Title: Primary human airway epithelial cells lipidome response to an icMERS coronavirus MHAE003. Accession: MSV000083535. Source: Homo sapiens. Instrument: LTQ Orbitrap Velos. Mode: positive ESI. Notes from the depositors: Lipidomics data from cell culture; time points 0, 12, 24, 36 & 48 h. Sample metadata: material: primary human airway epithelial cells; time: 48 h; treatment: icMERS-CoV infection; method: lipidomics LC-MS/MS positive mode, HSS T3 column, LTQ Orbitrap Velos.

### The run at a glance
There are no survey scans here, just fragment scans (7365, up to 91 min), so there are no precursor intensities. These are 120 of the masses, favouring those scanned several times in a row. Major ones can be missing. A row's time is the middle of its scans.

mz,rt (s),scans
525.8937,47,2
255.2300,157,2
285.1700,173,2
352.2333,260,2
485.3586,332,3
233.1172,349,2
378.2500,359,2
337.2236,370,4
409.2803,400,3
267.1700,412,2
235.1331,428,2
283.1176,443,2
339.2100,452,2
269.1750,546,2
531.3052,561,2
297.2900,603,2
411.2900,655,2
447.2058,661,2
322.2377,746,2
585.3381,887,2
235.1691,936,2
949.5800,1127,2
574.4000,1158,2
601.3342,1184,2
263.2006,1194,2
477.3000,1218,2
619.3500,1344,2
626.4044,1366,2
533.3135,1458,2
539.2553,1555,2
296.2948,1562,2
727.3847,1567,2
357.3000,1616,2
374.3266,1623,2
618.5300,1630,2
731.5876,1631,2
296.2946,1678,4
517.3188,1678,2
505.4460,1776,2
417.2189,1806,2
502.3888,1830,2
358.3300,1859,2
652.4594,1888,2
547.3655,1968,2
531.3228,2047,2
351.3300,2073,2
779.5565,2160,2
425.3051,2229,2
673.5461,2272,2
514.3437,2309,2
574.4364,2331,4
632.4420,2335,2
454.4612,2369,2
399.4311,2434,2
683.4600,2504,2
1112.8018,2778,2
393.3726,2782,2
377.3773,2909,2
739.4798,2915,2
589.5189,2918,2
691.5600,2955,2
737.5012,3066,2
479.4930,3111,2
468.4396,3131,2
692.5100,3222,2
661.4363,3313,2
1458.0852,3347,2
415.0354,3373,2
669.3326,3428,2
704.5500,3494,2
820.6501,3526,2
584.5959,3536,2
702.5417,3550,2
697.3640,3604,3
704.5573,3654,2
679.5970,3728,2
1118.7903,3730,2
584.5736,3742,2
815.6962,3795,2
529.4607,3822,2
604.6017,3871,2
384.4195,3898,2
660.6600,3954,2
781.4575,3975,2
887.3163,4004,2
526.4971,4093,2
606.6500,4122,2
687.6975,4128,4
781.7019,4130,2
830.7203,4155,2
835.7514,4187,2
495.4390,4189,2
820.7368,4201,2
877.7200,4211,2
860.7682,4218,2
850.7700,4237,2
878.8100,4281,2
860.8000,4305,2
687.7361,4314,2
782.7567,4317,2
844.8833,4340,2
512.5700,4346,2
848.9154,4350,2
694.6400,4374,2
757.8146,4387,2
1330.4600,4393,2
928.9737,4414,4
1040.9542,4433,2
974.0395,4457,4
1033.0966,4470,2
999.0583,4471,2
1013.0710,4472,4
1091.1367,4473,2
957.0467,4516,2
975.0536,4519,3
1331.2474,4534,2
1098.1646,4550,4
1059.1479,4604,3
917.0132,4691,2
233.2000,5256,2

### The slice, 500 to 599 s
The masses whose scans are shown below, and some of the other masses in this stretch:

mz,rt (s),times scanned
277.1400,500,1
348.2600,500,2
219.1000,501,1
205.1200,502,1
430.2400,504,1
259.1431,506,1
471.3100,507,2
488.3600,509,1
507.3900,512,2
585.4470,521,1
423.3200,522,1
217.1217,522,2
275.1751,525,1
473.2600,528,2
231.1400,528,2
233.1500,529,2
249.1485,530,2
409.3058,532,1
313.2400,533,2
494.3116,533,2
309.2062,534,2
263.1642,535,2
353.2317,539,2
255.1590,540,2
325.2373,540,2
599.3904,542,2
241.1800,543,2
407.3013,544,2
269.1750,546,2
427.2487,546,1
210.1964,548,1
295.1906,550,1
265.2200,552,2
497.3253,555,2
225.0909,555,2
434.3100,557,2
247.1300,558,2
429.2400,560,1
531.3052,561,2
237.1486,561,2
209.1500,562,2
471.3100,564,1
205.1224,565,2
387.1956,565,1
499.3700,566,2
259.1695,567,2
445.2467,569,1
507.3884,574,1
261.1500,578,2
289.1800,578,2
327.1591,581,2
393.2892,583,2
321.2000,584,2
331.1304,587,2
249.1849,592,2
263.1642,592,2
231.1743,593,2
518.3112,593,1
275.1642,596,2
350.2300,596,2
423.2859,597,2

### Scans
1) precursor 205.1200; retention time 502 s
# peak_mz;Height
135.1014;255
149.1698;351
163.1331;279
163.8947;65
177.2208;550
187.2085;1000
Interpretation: By mass alone: 135.1014 C6H15O3+. Formula: undetermined. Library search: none.

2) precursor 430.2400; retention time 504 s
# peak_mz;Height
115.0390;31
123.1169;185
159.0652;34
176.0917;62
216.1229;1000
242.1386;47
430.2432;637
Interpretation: Likely COC(=O)CCC(=O)OCCN1C(C)(C)CC(OC(=O)CCC(=O)OC)CC1(C)C (C21H35NO8, [M+H]+). Likely class: Carboxylic acids and derivatives.
Candidates for C21H35NO8 [M+H]+, with the chance of each: 76% COC(=O)CCC(=O)OCCN1C(C)(C)CC(OC(=O)CCC(=O)OC)CC1(C)C | 24% something else
Peak assignments: 123.1169 C9H15+ | 176.0917 C7H14NO4+ | 216.1229 C10H18NO4+ | 242.1386 C12H20NO4+ | 430.2432 C21H36NO8+ (precursor)

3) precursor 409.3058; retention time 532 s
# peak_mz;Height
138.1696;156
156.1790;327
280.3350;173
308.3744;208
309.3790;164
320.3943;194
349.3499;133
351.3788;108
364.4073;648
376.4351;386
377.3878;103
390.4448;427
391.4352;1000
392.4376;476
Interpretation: Composition C23H41N2O4+; not identified further. This scan alone may not settle the call. Some main peaks are unassigned, so the spectrum may be mixed.

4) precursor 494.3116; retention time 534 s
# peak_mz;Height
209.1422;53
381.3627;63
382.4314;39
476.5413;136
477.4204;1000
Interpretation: Tentative composition C27H44NO7+. This scan alone may not settle the call. Some main peaks are unassigned, so the spectrum may be mixed.

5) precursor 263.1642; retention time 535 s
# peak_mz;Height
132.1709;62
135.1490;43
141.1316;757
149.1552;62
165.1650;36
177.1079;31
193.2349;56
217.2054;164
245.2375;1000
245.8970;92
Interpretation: Composition C16H23O3+; not identified further. This scan alone may not settle the call. Some main peaks are unassigned, so the spectrum may be mixed.

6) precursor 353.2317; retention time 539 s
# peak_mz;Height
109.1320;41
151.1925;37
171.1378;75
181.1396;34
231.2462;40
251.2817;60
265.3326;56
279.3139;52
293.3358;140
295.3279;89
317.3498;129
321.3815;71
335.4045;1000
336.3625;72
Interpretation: Composition C20H33O5+; not identified further. This scan alone may not settle the call. Some main peaks are unassigned, so the spectrum may be mixed.

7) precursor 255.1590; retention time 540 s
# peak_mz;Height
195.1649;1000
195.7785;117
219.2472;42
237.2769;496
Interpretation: Composition C14H23O4+; not identified further. This scan alone may not settle the call. Some main peaks are unassigned, so the spectrum may be mixed.

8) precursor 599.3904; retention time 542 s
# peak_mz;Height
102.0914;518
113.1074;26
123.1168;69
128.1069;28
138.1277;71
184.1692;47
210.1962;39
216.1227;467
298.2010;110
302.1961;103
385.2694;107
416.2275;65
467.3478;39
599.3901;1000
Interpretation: By mass alone: 138.1277 C9H16N+, 123.1168 C9H15+. Candidate ion formulas, none certain: C31H55N2O9+ 0.12. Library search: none.

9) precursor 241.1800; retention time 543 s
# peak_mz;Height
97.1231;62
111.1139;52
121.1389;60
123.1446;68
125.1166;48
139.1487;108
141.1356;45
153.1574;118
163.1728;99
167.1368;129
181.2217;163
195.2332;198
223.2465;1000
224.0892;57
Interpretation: Composition C14H25O3+; not identified further. This scan alone may not settle the call. Some main peaks are unassigned, so the spectrum may be mixed.

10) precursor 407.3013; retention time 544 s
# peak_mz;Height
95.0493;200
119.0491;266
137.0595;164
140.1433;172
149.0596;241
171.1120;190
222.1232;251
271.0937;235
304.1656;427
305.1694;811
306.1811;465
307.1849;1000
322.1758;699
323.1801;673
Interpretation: Tentative composition C22H39N4O3+. This scan alone may not settle the call.

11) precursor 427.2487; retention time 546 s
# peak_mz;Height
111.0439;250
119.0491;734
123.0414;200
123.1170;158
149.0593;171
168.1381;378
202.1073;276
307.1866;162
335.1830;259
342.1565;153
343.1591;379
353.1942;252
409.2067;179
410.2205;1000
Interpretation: By mass alone: 123.1170 C9H15+. Formula: undetermined. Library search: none.

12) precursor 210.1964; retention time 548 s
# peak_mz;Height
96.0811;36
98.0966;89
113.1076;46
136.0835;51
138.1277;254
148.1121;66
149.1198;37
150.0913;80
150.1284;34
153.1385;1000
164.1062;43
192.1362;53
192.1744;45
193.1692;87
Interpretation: Ion C12H24N3+, likely [M+H]+ of C12H23N3; structure open.
Peak assignments: 98.0966 C6H12N+ | 113.1076 C6H13N2+ (C6H11N lost) | 138.1277 C9H16N+ (C3H8N2 lost) | 153.1385 C9H17N2+ (C3H7N lost) | 193.1692 C12H21N2+ (NH3 lost)

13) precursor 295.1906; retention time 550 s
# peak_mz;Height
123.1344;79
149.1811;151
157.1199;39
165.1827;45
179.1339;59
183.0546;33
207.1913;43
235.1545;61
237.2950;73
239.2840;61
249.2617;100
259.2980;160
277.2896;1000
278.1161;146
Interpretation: Composition C17H27O4+; not identified further. This scan alone may not settle the call. Some main peaks are unassigned, so the spectrum may be mixed.

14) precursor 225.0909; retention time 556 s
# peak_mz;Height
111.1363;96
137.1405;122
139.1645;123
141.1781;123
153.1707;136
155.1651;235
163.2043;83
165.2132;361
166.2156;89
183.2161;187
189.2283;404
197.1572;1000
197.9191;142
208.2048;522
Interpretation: Composition C15H13O2+; not identified further. This scan alone may not settle the call. Some main peaks are unassigned, so the spectrum may be mixed.

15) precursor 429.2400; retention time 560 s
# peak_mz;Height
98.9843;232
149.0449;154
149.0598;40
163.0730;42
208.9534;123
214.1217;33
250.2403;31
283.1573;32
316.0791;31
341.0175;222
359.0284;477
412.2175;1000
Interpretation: Likely siloxane background ion. This scan alone may not settle the call.

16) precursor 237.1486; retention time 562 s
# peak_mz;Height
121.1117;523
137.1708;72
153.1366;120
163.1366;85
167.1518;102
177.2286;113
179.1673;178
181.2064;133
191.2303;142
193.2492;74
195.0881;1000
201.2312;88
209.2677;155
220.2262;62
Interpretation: Tentative composition C14H21O3+. This scan alone may not settle the call. Some main peaks are unassigned, so the spectrum may be mixed.

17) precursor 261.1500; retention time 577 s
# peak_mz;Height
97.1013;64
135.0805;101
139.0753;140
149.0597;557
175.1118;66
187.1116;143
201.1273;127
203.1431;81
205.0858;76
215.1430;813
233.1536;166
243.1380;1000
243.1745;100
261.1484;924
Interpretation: Reads as calcium adduct ion (CaC13H23N3+).

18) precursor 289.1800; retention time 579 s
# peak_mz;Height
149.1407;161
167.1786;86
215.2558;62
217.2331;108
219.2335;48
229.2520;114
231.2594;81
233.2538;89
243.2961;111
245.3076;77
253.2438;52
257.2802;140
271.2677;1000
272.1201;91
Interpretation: By mass alone: 167.1786 C12H23+, 149.1407 C5H17N4O+. Formula: undetermined. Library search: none.

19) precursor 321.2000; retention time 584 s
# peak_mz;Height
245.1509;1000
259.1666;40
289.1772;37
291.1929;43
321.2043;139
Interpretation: Candidate ion formulas, none certain: C14H29N2O6+ 0.26. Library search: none.

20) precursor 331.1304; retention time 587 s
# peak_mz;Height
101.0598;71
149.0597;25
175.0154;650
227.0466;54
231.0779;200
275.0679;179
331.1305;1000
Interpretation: Tentative composition C15H24O6P+.
Candidates for C15H23O6P [M+H]+, with the chance of each: 15% CCCCOP(=O)(OCC1(CO)COC1)Oc1ccccc1 (in silico) | 85% something else
Peak assignments: 101.0598 C5H9O2+ | 175.0154 C6H8O4P+ | 227.0466 C10H12O4P+ | 231.0779 C10H16O4P+ | 275.0679 C11H16O6P+ (C4H8 lost) | 331.1305 C15H24O6P+ (precursor)

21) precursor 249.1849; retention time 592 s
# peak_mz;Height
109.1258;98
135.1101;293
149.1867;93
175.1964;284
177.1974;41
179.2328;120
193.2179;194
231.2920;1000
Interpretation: Composition C16H25O2+; not identified further. This scan alone may not settle the call. Some main peaks are unassigned, so the spectrum may be mixed.

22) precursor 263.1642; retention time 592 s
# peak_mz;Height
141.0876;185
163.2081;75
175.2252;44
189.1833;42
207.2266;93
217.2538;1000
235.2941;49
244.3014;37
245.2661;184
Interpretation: Composition C16H23O3+; not identified further. This scan alone may not settle the call. Some main peaks are unassigned, so the spectrum may be mixed.

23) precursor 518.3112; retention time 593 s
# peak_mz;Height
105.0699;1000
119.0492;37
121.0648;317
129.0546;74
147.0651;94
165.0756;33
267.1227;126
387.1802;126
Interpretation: Candidate ion formulas, none certain: C29H44NO7+ 0.56. Assuming C29H44NO7+: peaks explained: 387.1802 C22H27O6+, 267.1227 C14H19O5+, 147.0651 C6H11O4+, 129.0546 C6H9O3+, 121.0648 C8H9O+, 105.0699 C8H9+. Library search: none.

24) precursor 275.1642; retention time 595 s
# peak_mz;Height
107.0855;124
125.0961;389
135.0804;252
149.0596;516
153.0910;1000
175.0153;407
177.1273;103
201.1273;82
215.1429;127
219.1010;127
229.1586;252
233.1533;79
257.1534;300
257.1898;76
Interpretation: Precursor loses H2O to 257.1534, CH2O2 to 229.1586, C4H8 to 219.1010, C2H4O2 to 215.1429. By mass alone: 107.0855 C8H11+. Formula: undetermined. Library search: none.

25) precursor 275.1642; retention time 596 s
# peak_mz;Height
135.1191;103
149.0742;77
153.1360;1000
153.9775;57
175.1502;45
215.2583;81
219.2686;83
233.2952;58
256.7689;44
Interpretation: Composition C17H23O3+; not identified further. This scan alone may not settle the call. Some main peaks are unassigned, so the spectrum may be mixed.

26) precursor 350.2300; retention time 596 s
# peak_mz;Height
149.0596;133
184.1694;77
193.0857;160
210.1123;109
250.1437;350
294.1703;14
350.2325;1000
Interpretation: Ion C20H32NO4+, likely [M+H]+ of C20H31NO4; structure open.
Candidates for C20H31NO4 [M+H]+, with the chance of each: 15% CC(=O)c1ccc(OCC(O)CN2C(C)(C)CC(O)CC2(C)C)cc1 | 5% CC(=O)c1ccccc1OCC(O)CN1C(C)(C)CC(O)CC1(C)C | 80% something else
Peak assignments: 149.0596 C9H9O2+ | 184.1694 C11H22NO+ | 193.0857 C11H13O3+ | 210.1123 C11H16NO3+ | 250.1437 C14H20NO3+ | 294.1703 C16H24NO4+ (C4H8 lost) | 350.2325 C20H32NO4+ (precursor)

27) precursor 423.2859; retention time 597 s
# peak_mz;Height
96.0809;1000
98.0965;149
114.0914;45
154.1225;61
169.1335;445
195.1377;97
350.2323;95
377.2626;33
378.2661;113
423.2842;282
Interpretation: Precursor loses CH3NO to 378.2661. By mass alone: 98.0965 C6H12N+, 96.0809 C6H10N+. Candidate ion formulas, none certain: C23H39N2O5+ 0.38. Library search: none.

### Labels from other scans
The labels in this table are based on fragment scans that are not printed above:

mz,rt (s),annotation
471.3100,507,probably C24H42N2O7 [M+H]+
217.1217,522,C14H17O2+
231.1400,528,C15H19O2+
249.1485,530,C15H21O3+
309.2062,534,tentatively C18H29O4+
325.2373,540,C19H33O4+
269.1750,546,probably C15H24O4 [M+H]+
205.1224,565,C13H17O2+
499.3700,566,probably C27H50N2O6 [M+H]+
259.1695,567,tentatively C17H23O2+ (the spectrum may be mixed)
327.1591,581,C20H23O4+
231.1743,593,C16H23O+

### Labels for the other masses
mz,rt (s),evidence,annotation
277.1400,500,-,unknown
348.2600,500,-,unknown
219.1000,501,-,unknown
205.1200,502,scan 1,unknown
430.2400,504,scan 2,"likely COC(=O)CCC(=O)OCCN1C(C)(C)CC(OC(=O)CCC(=O)OC)CC1(C)C, C21H35NO8 [M+H]+, usually a lab contaminant"
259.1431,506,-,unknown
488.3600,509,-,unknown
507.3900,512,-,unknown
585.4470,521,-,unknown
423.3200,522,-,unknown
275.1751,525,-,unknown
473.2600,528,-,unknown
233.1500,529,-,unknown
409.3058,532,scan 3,probably C23H41N2O4+ (the spectrum may be mixed)
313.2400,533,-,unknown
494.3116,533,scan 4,tentatively C27H44NO7+ (the spectrum may be mixed)
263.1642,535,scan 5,probably C16H23O3+ (the spectrum may be mixed)
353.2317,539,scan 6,probably C20H33O5+ (the spectrum may be mixed)
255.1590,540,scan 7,probably C14H23O4+ (the spectrum may be mixed)
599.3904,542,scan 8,unknown
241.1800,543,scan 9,probably C14H25O3+ (the spectrum may be mixed)
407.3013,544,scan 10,tentatively C22H39N4O3+
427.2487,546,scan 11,unknown
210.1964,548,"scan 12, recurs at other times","probably C12H23N3 [M+H]+ (perhaps background, or a peak's tail)"
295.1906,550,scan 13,probably C17H27O4+ (the spectrum may be mixed)
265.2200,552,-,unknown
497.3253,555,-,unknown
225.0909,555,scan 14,probably C15H13O2+ (the spectrum may be mixed)
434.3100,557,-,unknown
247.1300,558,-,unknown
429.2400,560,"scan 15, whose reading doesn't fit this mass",unknown
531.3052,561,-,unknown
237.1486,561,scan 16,tentatively C14H21O3+ (the spectrum may be mixed)
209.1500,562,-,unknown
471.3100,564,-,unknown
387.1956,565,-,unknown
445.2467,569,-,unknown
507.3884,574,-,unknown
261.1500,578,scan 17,probably a calcium adduct ion
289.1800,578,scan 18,unknown
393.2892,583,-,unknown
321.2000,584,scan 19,unknown
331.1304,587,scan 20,tentatively C15H24O6P+
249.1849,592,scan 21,probably C16H25O2+ (the spectrum may be mixed)
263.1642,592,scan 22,probably C16H23O3+ (the spectrum may be mixed)
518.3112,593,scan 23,unknown
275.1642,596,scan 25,probably C17H23O3+ (the spectrum may be mixed)
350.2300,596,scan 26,probably C20H31NO4 [M+H]+
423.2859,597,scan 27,unknown